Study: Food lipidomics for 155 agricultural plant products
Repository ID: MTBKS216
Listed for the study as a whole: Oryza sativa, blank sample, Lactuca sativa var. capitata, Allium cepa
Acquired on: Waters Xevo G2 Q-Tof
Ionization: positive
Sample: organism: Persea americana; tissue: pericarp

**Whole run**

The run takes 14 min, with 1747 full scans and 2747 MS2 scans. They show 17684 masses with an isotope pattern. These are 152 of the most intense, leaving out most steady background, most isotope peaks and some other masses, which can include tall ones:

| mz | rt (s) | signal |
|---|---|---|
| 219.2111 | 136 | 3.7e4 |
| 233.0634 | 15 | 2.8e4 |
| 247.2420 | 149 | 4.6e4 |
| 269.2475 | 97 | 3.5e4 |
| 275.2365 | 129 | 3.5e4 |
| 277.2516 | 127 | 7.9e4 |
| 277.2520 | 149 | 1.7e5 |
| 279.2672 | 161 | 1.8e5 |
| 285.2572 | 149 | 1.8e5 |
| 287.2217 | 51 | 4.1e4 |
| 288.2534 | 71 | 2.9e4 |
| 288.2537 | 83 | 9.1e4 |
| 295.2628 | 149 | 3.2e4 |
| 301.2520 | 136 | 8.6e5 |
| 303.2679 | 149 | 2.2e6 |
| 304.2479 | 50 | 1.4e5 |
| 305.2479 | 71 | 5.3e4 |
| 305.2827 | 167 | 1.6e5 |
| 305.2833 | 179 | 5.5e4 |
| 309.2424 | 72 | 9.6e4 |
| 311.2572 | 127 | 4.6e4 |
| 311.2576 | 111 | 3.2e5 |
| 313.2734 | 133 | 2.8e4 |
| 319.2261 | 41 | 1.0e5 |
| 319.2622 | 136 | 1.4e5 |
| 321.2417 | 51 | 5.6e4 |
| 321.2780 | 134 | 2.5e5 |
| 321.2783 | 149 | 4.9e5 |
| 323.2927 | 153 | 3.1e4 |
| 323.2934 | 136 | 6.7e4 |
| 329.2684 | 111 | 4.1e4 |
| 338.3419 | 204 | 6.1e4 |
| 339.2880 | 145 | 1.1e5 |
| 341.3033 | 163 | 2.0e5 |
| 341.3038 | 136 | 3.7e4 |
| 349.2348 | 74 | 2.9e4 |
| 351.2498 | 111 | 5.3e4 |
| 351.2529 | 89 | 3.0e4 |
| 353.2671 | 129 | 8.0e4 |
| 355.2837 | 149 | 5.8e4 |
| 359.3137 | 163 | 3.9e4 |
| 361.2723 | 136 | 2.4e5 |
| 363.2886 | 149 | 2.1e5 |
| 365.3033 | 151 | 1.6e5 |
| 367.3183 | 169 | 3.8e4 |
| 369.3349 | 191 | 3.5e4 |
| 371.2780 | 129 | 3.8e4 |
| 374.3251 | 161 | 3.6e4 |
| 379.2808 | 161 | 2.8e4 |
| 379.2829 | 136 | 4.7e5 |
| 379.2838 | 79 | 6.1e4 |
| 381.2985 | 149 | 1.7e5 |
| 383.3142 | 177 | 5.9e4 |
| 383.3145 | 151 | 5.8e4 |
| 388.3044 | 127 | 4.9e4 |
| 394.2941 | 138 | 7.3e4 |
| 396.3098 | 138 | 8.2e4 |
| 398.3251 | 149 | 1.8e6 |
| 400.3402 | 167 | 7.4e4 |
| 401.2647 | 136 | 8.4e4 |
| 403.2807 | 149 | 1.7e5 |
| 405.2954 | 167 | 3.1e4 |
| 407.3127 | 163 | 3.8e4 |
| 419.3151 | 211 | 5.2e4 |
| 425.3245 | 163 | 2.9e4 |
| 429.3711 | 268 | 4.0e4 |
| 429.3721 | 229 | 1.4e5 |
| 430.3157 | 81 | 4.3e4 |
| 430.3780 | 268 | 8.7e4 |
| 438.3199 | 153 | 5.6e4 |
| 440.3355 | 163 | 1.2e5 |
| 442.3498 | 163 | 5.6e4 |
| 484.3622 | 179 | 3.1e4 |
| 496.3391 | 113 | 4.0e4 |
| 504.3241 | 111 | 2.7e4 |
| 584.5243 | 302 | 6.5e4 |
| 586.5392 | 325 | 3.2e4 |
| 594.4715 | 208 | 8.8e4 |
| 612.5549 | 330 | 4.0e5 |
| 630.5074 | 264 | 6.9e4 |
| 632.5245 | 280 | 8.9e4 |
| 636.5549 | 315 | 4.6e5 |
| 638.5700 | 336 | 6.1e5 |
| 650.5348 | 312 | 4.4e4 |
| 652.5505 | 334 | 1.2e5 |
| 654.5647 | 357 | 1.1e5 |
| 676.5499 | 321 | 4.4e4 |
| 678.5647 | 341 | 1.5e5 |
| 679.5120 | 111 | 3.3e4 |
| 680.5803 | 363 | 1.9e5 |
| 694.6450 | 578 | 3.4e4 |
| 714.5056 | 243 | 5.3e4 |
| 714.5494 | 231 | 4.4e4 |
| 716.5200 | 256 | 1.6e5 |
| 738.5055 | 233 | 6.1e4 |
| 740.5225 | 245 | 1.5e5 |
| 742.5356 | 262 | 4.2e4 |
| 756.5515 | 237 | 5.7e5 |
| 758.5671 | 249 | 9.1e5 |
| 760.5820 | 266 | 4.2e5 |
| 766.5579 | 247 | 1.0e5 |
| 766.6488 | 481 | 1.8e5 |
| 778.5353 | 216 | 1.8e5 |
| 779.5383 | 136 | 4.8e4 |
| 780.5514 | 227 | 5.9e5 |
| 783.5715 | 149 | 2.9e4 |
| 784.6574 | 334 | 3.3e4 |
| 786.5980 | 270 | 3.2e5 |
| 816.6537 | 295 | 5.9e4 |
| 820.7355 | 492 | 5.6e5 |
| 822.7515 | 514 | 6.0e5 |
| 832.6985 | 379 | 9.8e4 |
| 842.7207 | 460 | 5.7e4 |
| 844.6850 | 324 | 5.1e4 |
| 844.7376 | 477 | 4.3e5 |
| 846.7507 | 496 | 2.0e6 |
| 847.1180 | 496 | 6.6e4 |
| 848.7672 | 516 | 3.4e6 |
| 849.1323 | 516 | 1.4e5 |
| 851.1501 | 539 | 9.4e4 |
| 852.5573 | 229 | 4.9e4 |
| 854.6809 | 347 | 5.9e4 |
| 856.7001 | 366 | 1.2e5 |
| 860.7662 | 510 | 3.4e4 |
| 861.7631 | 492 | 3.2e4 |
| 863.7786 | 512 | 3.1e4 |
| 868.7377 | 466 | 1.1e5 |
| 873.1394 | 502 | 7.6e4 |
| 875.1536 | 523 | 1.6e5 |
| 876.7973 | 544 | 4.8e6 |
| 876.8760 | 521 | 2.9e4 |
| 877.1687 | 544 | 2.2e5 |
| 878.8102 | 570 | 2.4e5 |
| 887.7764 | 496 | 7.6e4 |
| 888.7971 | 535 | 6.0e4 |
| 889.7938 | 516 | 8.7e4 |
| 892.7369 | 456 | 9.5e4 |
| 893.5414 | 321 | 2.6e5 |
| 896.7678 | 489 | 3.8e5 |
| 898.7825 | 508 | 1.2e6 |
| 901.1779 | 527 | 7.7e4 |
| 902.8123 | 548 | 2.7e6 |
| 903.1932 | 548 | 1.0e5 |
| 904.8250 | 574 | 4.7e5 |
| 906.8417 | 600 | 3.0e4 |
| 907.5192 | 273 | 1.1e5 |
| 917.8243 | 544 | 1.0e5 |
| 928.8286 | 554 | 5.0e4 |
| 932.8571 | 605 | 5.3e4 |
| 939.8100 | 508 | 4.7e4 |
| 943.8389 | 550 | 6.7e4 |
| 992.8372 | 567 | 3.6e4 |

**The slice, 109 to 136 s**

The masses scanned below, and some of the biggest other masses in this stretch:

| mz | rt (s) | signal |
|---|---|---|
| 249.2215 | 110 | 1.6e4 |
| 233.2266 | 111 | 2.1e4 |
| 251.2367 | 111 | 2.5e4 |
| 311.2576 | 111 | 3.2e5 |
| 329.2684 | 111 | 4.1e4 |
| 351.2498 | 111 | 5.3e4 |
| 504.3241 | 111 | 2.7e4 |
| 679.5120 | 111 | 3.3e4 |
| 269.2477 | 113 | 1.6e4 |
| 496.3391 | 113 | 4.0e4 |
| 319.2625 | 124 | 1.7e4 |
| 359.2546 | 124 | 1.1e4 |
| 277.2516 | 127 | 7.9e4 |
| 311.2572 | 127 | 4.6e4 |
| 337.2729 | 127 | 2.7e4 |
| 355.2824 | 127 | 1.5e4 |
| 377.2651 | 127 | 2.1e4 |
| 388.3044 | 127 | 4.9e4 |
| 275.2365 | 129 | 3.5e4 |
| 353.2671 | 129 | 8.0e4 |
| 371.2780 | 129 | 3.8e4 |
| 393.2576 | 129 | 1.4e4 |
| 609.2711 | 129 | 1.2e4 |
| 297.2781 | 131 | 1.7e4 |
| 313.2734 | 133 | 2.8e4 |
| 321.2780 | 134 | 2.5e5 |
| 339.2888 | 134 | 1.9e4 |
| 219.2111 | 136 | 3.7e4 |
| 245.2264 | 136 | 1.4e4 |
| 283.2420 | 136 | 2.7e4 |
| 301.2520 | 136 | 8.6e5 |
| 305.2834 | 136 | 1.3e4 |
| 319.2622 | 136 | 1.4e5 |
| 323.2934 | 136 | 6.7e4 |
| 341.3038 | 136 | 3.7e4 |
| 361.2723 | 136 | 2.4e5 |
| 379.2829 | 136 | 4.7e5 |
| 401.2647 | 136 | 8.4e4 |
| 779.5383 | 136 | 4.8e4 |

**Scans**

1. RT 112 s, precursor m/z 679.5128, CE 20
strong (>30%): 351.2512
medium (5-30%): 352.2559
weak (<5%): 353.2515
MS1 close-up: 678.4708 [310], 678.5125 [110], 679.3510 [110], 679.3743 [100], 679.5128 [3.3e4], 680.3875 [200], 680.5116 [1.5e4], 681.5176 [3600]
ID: Ion formula probably C38H72NaO8+. Estimated probability 0.61.

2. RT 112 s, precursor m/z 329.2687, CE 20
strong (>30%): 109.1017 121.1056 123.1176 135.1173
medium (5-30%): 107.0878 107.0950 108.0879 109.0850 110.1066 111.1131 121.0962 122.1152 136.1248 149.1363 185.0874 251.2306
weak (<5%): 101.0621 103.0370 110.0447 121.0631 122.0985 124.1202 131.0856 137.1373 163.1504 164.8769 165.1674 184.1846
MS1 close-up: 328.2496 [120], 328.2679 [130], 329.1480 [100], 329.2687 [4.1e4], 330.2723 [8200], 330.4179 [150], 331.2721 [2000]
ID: Ion formula probably C19H37O4+. Another ion of the same compound would help confirm this. Estimated probability 0.88.
Assigned peaks:
  109.1017 C8H13+
  123.1176 C9H15+
  135.1173 C10H15+

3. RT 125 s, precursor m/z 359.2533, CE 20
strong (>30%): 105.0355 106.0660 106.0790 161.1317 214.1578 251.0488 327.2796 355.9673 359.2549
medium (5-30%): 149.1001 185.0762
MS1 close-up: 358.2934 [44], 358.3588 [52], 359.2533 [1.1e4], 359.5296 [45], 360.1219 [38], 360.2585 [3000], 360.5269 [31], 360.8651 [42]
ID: Ion formula probably C21H36NaO3+. Another ion of the same compound would help confirm this. Some main peaks are unassigned, so the spectrum may be mixed.

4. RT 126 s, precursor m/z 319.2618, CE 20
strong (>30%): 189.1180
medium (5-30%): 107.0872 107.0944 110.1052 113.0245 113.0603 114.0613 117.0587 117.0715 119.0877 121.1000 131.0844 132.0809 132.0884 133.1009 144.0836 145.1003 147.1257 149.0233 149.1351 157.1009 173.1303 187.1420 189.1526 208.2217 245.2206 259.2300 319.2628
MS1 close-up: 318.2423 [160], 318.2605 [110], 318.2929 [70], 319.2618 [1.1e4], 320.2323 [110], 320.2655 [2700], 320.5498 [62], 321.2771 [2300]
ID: Ion formula probably C21H35O2+. Some main peaks are unassigned, so the spectrum may be mixed.

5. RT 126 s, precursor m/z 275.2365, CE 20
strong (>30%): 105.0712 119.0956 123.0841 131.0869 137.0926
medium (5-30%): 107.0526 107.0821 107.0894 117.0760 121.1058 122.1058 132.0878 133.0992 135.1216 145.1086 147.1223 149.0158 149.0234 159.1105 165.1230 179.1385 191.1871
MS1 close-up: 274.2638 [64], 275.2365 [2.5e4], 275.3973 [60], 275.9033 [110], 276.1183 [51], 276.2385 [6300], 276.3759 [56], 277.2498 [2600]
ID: Ion formula probably C19H31O+. A better scan would help confirm this. Some main peaks are unassigned, so the spectrum may be mixed.

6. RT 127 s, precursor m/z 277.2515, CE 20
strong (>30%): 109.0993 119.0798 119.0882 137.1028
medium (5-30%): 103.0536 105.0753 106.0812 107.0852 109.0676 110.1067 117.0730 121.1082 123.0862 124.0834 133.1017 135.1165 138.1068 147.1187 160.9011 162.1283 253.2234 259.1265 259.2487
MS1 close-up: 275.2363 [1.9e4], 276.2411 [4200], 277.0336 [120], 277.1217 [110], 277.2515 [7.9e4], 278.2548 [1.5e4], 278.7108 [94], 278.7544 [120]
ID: Ion formula probably C19H33O+. A better scan would help confirm this. Some main peaks are unassigned, so the spectrum may be mixed.

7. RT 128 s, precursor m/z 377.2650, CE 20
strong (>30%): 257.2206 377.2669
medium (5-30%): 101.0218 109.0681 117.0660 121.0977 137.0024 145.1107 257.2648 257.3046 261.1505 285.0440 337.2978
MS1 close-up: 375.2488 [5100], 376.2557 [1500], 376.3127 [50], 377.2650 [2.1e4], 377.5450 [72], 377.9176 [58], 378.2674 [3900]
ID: Ion formula probably C21H38NaO4+. Another ion of the same compound would help confirm this. Some main peaks are unassigned, so the spectrum may be mixed.

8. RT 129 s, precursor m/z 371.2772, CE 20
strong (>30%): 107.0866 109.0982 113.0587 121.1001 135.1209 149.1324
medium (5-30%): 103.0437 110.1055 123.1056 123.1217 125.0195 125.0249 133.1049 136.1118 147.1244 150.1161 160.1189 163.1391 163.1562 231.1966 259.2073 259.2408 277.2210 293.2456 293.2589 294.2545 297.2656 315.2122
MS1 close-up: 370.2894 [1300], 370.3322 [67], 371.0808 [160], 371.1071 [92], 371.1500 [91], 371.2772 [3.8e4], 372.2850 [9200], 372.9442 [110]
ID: Ion formula probably C21H39O5+. Some main peaks are unassigned, so the spectrum may be mixed.

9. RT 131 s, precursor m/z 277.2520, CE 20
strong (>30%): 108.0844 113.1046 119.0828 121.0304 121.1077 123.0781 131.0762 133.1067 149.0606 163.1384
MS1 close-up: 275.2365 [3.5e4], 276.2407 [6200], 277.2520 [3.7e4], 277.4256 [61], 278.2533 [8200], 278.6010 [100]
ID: Ion formula probably C19H33O+. A better scan would help confirm this. Some main peaks are unassigned, so the spectrum may be mixed.

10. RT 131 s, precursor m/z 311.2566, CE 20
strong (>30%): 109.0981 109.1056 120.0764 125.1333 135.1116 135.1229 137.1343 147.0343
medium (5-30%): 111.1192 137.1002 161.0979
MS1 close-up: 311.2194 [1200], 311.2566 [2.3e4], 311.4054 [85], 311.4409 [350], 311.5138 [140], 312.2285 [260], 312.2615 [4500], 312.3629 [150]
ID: The ion is C19H35O3+. A better scan would help confirm this. Some main peaks are unassigned, so the spectrum may be mixed.

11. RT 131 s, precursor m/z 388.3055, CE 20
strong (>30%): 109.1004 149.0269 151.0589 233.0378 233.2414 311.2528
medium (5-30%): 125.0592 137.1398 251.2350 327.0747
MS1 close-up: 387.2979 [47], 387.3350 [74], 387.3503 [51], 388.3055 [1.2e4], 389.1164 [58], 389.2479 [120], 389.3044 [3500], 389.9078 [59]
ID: Ion formula probably C21H42NO5+. Another ion of the same compound would help confirm this.

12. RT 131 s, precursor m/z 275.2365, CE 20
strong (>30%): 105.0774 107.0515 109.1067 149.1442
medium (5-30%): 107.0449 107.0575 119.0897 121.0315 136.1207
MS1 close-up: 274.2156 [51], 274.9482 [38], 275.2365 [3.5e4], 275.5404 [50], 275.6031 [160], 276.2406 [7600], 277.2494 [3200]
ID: Ion formula probably C19H31O+. A better scan would help confirm this. Some main peaks are unassigned, so the spectrum may be mixed.

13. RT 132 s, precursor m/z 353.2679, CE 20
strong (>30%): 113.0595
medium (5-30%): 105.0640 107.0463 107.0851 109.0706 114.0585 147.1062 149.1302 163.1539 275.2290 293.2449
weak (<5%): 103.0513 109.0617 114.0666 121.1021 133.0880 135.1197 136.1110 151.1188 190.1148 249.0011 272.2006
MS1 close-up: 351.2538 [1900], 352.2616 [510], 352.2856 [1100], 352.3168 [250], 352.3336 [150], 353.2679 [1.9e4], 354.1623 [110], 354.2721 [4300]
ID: Ion formula probably C21H37O4+. A better scan would help confirm this. Estimated probability 0.79.
Assigned peaks:
  107.0851 C8H11+
  113.0595 C6H9O2+

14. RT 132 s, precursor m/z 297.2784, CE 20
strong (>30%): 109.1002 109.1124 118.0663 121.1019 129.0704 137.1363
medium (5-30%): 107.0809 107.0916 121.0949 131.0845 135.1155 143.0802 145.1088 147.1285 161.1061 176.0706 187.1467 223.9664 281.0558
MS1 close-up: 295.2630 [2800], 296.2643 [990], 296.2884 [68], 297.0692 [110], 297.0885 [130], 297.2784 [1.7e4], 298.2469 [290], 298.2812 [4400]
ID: Not annotated.

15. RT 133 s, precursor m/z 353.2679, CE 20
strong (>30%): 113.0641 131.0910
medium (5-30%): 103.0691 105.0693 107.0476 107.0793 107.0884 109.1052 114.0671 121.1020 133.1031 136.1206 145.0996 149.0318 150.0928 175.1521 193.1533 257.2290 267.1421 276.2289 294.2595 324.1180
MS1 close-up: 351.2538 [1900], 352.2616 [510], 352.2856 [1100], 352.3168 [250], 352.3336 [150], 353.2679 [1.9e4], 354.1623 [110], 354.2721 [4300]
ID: Ion formula probably C21H37O4+. A better scan would help confirm this. Some main peaks are unassigned, so the spectrum may be mixed.

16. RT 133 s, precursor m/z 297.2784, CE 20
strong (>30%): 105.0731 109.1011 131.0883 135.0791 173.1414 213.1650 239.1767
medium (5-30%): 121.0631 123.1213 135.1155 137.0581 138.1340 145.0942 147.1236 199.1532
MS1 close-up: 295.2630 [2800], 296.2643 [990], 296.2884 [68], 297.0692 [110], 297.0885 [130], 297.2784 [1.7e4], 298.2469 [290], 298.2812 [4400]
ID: Fragments with one fitting formula: 109.1011 C8H13+.

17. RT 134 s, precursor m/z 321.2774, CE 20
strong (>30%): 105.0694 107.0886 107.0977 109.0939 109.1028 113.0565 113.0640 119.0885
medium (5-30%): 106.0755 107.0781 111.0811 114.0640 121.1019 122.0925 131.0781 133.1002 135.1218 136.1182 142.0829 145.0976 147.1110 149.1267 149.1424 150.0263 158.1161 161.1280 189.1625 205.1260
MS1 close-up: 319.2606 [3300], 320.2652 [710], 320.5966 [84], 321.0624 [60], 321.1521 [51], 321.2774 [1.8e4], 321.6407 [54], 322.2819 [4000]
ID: The ion is C21H37O2+. Some main peaks are unassigned, so the spectrum may be mixed.

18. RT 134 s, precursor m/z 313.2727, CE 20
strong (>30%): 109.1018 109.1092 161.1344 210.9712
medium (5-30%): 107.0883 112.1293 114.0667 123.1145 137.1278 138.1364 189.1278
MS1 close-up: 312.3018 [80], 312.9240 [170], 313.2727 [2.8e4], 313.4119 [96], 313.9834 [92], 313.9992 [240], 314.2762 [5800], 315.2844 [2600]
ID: Ion formula probably C19H37O3+. Some main peaks are unassigned, so the spectrum may be mixed.

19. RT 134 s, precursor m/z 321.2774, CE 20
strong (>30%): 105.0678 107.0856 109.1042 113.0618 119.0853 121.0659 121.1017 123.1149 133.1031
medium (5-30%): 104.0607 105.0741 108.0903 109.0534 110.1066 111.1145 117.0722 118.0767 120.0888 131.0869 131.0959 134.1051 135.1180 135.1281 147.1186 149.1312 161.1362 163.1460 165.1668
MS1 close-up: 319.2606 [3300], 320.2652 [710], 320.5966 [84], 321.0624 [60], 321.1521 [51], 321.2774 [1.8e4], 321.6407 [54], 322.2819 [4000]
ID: The ion is C21H37O2+. A better scan would help confirm this. Some main peaks are unassigned, so the spectrum may be mixed.

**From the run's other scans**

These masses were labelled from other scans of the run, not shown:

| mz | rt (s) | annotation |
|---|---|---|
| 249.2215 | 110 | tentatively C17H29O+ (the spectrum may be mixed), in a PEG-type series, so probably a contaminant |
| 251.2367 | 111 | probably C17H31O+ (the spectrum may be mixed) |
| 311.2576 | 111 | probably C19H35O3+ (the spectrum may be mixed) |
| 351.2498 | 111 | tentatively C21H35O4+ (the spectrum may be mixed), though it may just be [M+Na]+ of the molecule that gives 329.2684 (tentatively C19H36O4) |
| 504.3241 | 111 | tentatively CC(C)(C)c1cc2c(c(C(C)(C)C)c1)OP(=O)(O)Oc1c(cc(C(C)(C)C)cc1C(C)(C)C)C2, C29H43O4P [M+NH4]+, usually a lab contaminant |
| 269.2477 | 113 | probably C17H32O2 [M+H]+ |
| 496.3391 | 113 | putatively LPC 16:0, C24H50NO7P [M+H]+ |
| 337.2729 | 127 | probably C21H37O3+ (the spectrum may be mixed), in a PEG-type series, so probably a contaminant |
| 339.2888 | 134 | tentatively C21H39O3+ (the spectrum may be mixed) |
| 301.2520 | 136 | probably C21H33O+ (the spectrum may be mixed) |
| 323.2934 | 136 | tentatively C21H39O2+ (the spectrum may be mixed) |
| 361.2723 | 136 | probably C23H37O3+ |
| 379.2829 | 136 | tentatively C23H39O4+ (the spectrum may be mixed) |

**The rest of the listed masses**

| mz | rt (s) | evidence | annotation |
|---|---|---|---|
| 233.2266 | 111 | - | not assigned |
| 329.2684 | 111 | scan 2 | tentatively C19H37O4+, which with 679.5120 fits [M+H]+ of C19H36O4 |
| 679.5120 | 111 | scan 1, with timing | probably [2M+Na]+ of the molecule that gives 329.2684 (tentatively C19H36O4) |
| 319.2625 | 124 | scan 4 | tentatively C21H35O2+ (the spectrum may be mixed), in a PEG-type series, so probably a contaminant |
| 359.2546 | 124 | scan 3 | tentatively C21H36NaO3+ (the spectrum may be mixed) |
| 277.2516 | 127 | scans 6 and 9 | tentatively C19H33O+ (the spectrum may be mixed) |
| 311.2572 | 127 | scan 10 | probably C19H35O3+ (the spectrum may be mixed) |
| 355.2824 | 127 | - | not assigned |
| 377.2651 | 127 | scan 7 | tentatively C21H38NaO4+ (the spectrum may be mixed) |
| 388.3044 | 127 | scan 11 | tentatively C21H42NO5+ |
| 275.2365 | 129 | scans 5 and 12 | tentatively C19H31O+ (the spectrum may be mixed), in a PEG-type series, so probably a contaminant |
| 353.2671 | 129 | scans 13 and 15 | tentatively C21H37O4+ |
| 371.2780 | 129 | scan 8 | tentatively C21H39O5+ (the spectrum may be mixed) |
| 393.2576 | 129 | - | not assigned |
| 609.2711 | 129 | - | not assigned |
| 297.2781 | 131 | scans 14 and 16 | not assigned |
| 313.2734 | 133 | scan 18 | tentatively C19H37O3+ (the spectrum may be mixed) |
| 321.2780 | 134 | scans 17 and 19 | probably C21H37O2+ (the spectrum may be mixed) |
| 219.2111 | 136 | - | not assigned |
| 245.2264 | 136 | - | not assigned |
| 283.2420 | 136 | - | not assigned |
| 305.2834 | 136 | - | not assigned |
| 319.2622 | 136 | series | probably an ethoxylated polymer, one of a series 44.026 Da apart in neutral mass |
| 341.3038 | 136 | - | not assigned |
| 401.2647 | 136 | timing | probably [M+Na]+ of the molecule that gives 379.2829 (tentatively C23H38O4) |
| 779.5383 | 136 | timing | probably [2M+Na]+ of the molecule that gives 379.2829 (tentatively C23H38O4) |

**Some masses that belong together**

- At 111 s, 2 masses probably come from one molecule, C19H36O4: 329.2684 [M+H]+ and 679.5120 [2M+Na]+.
- At 136 s, 3 masses probably come from one molecule, C23H38O4: 379.2829 [M+H]+, 401.2647 [M+Na]+ and 779.5383 [2M+Na]+.